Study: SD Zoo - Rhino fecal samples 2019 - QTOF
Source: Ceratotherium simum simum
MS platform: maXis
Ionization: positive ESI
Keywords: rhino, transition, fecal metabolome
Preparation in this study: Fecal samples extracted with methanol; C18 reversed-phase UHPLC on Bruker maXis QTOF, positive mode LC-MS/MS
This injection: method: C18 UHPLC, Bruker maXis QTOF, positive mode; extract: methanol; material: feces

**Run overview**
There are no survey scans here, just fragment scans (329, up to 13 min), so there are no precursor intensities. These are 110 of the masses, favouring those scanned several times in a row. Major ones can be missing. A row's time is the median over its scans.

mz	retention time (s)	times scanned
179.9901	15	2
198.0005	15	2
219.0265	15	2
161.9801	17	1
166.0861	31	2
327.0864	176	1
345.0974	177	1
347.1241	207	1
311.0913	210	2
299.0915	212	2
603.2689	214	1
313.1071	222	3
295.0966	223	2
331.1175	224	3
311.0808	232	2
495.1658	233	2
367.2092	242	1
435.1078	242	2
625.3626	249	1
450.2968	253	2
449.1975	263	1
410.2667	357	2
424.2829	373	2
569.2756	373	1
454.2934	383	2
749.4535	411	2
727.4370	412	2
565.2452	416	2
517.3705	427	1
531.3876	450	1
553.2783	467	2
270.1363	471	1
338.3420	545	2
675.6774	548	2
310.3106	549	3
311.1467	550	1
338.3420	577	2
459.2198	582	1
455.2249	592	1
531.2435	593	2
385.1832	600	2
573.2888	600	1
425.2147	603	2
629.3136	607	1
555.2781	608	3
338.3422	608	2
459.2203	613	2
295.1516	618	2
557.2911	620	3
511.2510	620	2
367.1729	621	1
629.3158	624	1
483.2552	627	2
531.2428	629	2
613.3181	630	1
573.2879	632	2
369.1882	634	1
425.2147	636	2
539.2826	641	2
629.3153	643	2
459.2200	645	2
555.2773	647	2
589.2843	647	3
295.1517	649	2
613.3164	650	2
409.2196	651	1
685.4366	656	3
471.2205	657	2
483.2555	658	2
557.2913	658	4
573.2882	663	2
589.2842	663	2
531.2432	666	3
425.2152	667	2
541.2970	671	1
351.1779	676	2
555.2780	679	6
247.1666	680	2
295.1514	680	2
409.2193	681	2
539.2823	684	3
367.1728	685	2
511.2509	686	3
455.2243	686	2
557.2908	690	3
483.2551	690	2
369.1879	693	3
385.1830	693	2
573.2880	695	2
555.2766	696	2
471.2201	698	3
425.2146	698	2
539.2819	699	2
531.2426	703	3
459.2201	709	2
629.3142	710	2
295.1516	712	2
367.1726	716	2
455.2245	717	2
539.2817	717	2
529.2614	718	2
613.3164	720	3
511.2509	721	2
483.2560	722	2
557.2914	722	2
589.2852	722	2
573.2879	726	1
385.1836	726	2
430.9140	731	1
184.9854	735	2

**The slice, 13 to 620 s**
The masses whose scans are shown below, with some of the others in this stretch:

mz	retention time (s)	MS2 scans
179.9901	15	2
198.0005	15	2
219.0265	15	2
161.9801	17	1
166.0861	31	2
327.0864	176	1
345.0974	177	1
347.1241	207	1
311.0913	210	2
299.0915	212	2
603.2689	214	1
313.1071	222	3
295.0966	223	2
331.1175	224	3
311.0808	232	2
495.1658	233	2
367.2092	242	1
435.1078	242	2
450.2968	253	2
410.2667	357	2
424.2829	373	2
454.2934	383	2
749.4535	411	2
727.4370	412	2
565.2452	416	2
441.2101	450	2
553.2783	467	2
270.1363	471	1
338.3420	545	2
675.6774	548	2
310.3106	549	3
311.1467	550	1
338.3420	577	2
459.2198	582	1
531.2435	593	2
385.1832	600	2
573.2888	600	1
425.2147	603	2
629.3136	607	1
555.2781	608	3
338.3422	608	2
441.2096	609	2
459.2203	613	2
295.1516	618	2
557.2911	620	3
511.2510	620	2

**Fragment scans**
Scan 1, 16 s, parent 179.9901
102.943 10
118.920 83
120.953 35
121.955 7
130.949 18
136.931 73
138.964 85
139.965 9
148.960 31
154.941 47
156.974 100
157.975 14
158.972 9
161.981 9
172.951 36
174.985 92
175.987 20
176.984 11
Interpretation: Likely inorganic or metal-containing ion.

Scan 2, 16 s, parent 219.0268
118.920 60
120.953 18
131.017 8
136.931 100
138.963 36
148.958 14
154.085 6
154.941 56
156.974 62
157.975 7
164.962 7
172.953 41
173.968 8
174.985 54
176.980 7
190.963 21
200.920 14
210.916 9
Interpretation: Likely inorganic or metal-containing ion.

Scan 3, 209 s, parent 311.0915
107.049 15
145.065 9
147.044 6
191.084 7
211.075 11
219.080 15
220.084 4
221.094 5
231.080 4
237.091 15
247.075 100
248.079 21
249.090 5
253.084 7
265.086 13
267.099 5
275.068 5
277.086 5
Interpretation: Likely formula C18H14O5 ([M+H]+, ion C18H15O5+).
Assigned peaks:
- 275.068 C18H11O3+ loss of 2 H2O
- 267.099 C17H15O3+ loss of CO2
- 265.086 C17H13O3+ loss of CH2O2
- 253.084 C16H13O3+ loss of C2H2O2
- 249.090 C17H13O2+ loss of CH2O3
- 247.075 C17H11O2+ loss of CH2O2 + H2O
- 237.091 C16H13O2+ loss of C2H2O3
- 231.080 C17H11O+ loss of CH4O4
- 221.094 C16H13O+ loss of C2H2O4
- 219.080 C16H11O+ loss of C2H4O4
- 211.075 C14H11O2+
- 191.084 C15H11+
- 147.044 C9H7O2+
- 145.065 C10H9O+
- 107.049 C7H7O+

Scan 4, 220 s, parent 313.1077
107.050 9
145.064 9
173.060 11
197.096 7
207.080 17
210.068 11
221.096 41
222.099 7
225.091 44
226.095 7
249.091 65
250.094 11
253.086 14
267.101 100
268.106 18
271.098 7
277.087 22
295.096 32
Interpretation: Likely formula C18H16O5 ([M+H]+, ion C18H17O5+).
Assigned peaks:
- 295.096 C18H15O4+ loss of H2O
- 277.087 C18H13O3+ loss of 2 H2O
- 271.098 C16H15O4+ loss of C2H2O
- 267.101 C17H15O3+ loss of CH2O2
- 253.086 C16H13O3+ loss of C2H4O2
- 249.091 C17H13O2+ loss of CH2O2 + H2O
- 225.091 C15H13O2+ loss of C3H4O3
- 221.096 C16H13O+ loss of C2H4O4
- 207.080 C15H11O+
- 197.096 C14H13O+
- 173.060 C11H9O2+
- 145.064 C10H9O+
- 107.050 C7H7O+

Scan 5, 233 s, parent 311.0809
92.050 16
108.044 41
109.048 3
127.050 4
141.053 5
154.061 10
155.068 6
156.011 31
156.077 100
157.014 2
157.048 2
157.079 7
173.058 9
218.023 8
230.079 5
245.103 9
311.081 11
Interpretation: [M+H]+ of C12H14N4O4S, probably Sulfadimethoxine, COc1cc(NS(=O)(=O)c2ccc(N)cc2)nc(OC)n1. Likely class: Benzene and substituted derivatives.
Assigned peaks:
- 311.081 precursor
- 245.103 C12H13N4O2+ loss of H2O2S
- 218.023 C6H8N3O4S+ (piece *S(=O)(=O)Nc1cc(OC)nc(OC)n1)
- 156.077 C6H10N3O2+ (piece *Nc1cc(OC)nc(OC)n1)
- 156.011 C6H6NO2S+ (piece *S(=O)(=O)c1ccc(N)cc1)
- 154.061 C6H8N3O2+ (piece *Nc1cc(OC)nc(OC)n1)
- 127.050 C5H7N2O2+
- 108.044 C6H6NO+
- 92.050 C6H6N+ (piece *c1ccc(N)cc1)
Structure candidates for C12H14N4O4S [M+H]+, most likely first:
- Sulfadimethoxine, COc1cc(NS(=O)(=O)c2ccc(N)cc2)nc(OC)n1, p=0.79
- sulphamoprine, COc1cc(OC)nc(NS(=O)(=O)c2ccc(N)cc2)n1, p=0.09
- Sulfadoxine, COc1ncnc(NS(=O)(=O)c2ccc(N)cc2)c1OC, p=0.05
- something else, p=0.07

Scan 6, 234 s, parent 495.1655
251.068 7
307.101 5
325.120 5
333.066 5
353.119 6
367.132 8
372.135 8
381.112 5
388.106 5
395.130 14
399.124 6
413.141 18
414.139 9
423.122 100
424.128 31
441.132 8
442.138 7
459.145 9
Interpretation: Best ion formula, uncertain: C27H27O9+. This ion alone may not settle the call.
Assigned peaks:
- 459.145 C27H23O7+ loss of 2 H2O
- 441.132 C27H21O6+ loss of 3 H2O
- 423.122 C27H19O5+
- 399.124 C25H19O5+
- 395.130 C26H19O4+
- 381.112 C25H17O4+
- 367.132 C25H19O3+
- 353.119 C24H17O3+
- 325.120 C23H17O2+
- 307.101 C12H19O9+
- 251.068 C16H11O3+

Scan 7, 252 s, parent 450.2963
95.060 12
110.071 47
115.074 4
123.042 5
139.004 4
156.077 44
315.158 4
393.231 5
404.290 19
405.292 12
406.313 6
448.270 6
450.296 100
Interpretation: Likely formula C24H39N3O5 ([M+H]+, ion C24H40N3O5+). Likely class: Carboxylic acids and derivatives.
Assigned peaks:
- 450.296 precursor
- 404.290 C23H38N3O3+ loss of CH2O2
- 156.077 C6H10N3O2+
- 115.074 C6H11O2+
- 110.071 C5H8N3+
- 95.060 C5H7N2+

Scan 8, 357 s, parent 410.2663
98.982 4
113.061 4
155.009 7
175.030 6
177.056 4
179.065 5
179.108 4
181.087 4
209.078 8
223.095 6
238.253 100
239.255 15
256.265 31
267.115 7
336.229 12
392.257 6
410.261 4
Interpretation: Likely the lipid LPE O-14:1 (C19H40NO6P, [M+H]+).
Assigned peaks:
- 410.261 precursor
- 392.257 C19H39NO5P+ loss of H2O
- 336.229 C16H35NO4P+ loss of C3H6O2
- 238.253 C16H32N+

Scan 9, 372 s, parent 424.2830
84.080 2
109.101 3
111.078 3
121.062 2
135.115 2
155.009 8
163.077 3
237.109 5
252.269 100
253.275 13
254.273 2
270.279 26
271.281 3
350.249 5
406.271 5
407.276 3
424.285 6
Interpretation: Likely formula C20H42NO6P ([M+H]+, ion C20H43NO6P+). Likely class: Glycerophospholipids.
Assigned peaks:
- 424.285 precursor
- 406.271 C20H41NO5P+ loss of H2O
- 270.279 C17H36NO+
- 252.269 C17H34N+
- 155.009 C3H8O5P+

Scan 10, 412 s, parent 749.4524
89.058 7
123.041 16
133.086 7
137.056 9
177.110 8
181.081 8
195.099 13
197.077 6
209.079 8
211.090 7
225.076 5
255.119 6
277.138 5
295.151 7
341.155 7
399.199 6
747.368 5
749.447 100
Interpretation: Best ion formula, uncertain: C34H69O17+. A better scan would help confirm this.

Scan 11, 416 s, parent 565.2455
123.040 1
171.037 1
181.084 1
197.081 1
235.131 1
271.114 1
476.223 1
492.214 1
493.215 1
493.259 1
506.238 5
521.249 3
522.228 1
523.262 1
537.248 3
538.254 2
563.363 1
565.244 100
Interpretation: Best ion formula, uncertain: C33H33N4O5+. Likely class: Tetrapyrroles and derivatives. A better scan would help confirm this.
Assigned peaks:
- 565.244 precursor
- 537.248 C32H33N4O4+ loss of CO
- 493.259 C31H33N4O2+ loss of C2O3
- 493.215 C31H29N2O4+ loss of C2H4N2O
- 492.214 C32H30NO4+ loss of CH3N3O
- 476.223 C32H30NO3+ loss of CH3N3O2

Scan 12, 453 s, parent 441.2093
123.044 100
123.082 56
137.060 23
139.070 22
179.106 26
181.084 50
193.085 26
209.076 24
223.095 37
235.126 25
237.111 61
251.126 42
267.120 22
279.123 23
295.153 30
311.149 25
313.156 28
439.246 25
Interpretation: Likely formula C20H34O9 ([M+Na]+, ion C20H34NaO9+). A better scan would help confirm this.
Assigned peaks:
- 311.149 C16H23O6+
- 179.106 C11H15O2+

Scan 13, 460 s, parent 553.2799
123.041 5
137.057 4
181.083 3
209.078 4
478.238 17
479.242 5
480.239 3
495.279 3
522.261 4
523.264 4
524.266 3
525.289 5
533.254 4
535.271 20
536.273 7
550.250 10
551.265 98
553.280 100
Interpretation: Best ion formula, uncertain: C30H42NaO8+. A better scan would help confirm this.

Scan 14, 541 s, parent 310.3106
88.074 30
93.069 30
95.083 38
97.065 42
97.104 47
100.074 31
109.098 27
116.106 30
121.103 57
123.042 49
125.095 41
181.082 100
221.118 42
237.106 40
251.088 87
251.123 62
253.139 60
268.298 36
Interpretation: Best ion formula, uncertain: C20H40NO+. A better scan would help confirm this. Much of the strong signal is not assigned to this ion.

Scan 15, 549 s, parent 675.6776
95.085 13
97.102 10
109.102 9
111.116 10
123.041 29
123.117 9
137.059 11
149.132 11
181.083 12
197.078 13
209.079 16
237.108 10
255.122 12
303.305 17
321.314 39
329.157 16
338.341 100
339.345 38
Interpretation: Best ion formula, uncertain: C44H87N2O2+. A better scan would help confirm this.
Assigned peaks:
- 338.341 C22H44NO+
- 321.314 C22H41O+
- 303.305 C22H39+
- 149.132 C11H17+
- 123.117 C9H15+
- 111.116 C8H15+
- 109.102 C8H13+
- 97.102 C7H13+
- 95.085 C7H11+

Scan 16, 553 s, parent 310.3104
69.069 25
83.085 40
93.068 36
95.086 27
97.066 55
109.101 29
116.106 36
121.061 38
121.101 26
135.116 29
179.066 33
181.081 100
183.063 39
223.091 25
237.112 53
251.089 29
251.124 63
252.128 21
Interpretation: Best ion formula, uncertain: C20H40NO+. A better scan would help confirm this. Much of the strong signal is not assigned to this ion.

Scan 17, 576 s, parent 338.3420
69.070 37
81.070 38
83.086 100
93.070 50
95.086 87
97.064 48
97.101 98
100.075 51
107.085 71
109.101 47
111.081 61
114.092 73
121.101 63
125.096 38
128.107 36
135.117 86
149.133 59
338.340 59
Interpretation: Likely formula C22H43NO ([M+H]+, ion C22H44NO+). Likely class: Fatty Acyls.
Assigned peaks:
- 338.340 precursor
- 149.133 C11H17+
- 135.117 C10H15+
- 128.107 C7H14NO+
- 125.096 C8H13O+
- 121.101 C9H13+
- 114.092 C6H12NO+
- 111.081 C7H11O+
- 109.101 C8H13+
- 107.085 C8H11+
- 100.075 C5H10NO+
- 97.101 C7H13+
- 97.064 C6H9O+
- 95.086 C7H11+
- 93.070 C7H9+
- 83.086 C6H11+
- 81.070 C6H9+
- 69.070 C5H9+

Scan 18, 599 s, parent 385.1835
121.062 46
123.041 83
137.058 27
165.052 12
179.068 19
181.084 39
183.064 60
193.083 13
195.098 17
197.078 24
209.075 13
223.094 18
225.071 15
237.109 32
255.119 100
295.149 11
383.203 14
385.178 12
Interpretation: Best ion formula, uncertain: C17H30NaO8+.

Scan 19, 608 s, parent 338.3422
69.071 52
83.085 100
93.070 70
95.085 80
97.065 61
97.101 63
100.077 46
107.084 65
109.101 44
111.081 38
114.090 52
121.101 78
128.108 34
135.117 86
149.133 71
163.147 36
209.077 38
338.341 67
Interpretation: Likely formula C22H43NO ([M+H]+, ion C22H44NO+). Likely class: Fatty Acyls.
Assigned peaks:
- 338.341 precursor
- 163.147 C12H19+
- 149.133 C11H17+
- 135.117 C10H15+
- 128.108 C7H14NO+
- 121.101 C9H13+
- 114.090 C6H12NO+
- 111.081 C7H11O+
- 109.101 C8H13+
- 107.084 C8H11+
- 100.077 C5H10NO+
- 97.101 C7H13+
- 97.065 C6H9O+
- 95.085 C7H11+
- 93.070 C7H9+
- 83.085 C6H11+
- 69.071 C5H9+

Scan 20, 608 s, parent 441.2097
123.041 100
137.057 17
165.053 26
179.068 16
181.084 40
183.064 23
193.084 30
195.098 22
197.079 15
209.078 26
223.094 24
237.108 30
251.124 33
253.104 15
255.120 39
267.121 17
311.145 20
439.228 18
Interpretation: Likely formula C20H34O9 ([M+Na]+, ion C20H34NaO9+). A better scan would help confirm this.
Assigned peaks:
- 311.145 C14H24NaO6+
- 253.104 C11H18NaO5+
- 251.124 C12H20NaO4+

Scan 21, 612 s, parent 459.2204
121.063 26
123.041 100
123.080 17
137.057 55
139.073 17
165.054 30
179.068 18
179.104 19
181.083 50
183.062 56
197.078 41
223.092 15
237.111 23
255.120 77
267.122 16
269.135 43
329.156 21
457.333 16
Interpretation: Best ion formula, uncertain: C20H36NaO10+. This ion alone may not settle the call.
Assigned peaks:
- 329.156 C14H26NaO7+
- 269.135 C12H22NaO5+
- 179.104 C9H16NaO2+
- 139.073 C6H12NaO2+
- 123.080 C8H11O+

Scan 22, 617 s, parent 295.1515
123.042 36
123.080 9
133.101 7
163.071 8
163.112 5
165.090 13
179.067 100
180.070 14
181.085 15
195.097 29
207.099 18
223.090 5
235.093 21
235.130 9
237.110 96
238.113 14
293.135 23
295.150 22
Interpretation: Best ion formula, uncertain: C14H24NaO5+.
Assigned peaks:
- 235.093 C11H16NaO4+ loss of C3H8O
- 207.099 C10H16NaO3+ loss of C4H8O2
- 165.090 C10H13O2+
- 163.112 C11H15O+
- 133.101 C10H13+
- 123.080 C8H11O+
Structure candidates for C14H24O5 [M+Na]+, most likely first:
- 1,2-bis[(4S)-2,2-dimethyl-1,3-dioxolan-4-yl]but-3-en-2-ol, C=CC(O)(CC1COC(C)(C)O1)C1COC(C)(C)O1, p=0.16
- something else, p=0.84

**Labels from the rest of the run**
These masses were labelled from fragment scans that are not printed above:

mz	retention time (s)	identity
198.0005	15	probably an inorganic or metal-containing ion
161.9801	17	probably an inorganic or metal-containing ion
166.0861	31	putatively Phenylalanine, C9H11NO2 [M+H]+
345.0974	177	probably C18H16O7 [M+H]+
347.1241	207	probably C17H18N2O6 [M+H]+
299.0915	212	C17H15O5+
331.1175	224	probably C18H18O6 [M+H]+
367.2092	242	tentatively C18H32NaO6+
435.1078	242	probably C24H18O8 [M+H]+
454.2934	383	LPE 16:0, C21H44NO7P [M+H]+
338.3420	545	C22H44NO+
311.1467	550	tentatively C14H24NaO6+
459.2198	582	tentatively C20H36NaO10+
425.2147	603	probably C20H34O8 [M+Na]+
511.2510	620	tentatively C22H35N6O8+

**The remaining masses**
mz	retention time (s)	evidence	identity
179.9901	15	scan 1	probably an inorganic or metal-containing ion
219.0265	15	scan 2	probably an inorganic or metal-containing ion
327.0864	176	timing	probably [M+H-H2O]+ of the molecule that gives 345.0974 (C18H16O7)
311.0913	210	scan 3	probably C18H14O5 [M+H]+
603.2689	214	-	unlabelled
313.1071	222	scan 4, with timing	probably [M+H-H2O]+ of the molecule that gives 331.1175 (C18H18O6)
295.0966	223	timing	probably [M+H-2H2O]+ of the molecule that gives 331.1175 (C18H18O6)
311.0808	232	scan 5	likely Sulfadimethoxine, C12H14N4O4S [M+H]+, often an added standard
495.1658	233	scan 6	tentatively C27H27O9+
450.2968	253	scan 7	probably C24H39N3O5 [M+H]+
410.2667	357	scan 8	likely LPE O-14:1, C19H40NO6P [M+H]+
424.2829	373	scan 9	probably C20H42NO6P [M+H]+
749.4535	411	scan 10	tentatively C34H69O17+
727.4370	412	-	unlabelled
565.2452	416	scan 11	tentatively C33H33N4O5+
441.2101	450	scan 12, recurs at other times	probably C20H34O9 [M+Na]+ (perhaps background, or a peak's tail)
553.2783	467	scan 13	tentatively C30H42NaO8+
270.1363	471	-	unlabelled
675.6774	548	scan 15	tentatively C44H87N2O2+
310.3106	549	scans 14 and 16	tentatively C20H40NO+ (the spectrum may be mixed)
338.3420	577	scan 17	probably C22H43NO [M+H]+
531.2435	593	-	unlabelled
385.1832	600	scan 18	tentatively C17H30NaO8+
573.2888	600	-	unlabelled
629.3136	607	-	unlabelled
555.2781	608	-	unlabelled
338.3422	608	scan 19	probably C22H43NO [M+H]+
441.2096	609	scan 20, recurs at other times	probably C20H34O9 [M+Na]+ (perhaps background, or a peak's tail)
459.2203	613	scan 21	tentatively C20H36NaO10+
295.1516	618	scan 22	tentatively C14H24NaO5+
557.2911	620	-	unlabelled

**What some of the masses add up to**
- At 177 s, 2 masses probably come from one molecule, C18H16O7: 345.0974 [M+H]+ and 327.0864 [M+H-H2O]+.
- At 224 s, 3 masses probably come from one molecule, C18H18O6: 331.1175 [M+H]+, 313.1071 [M+H-H2O]+ and 295.0966 [M+H-2H2O]+.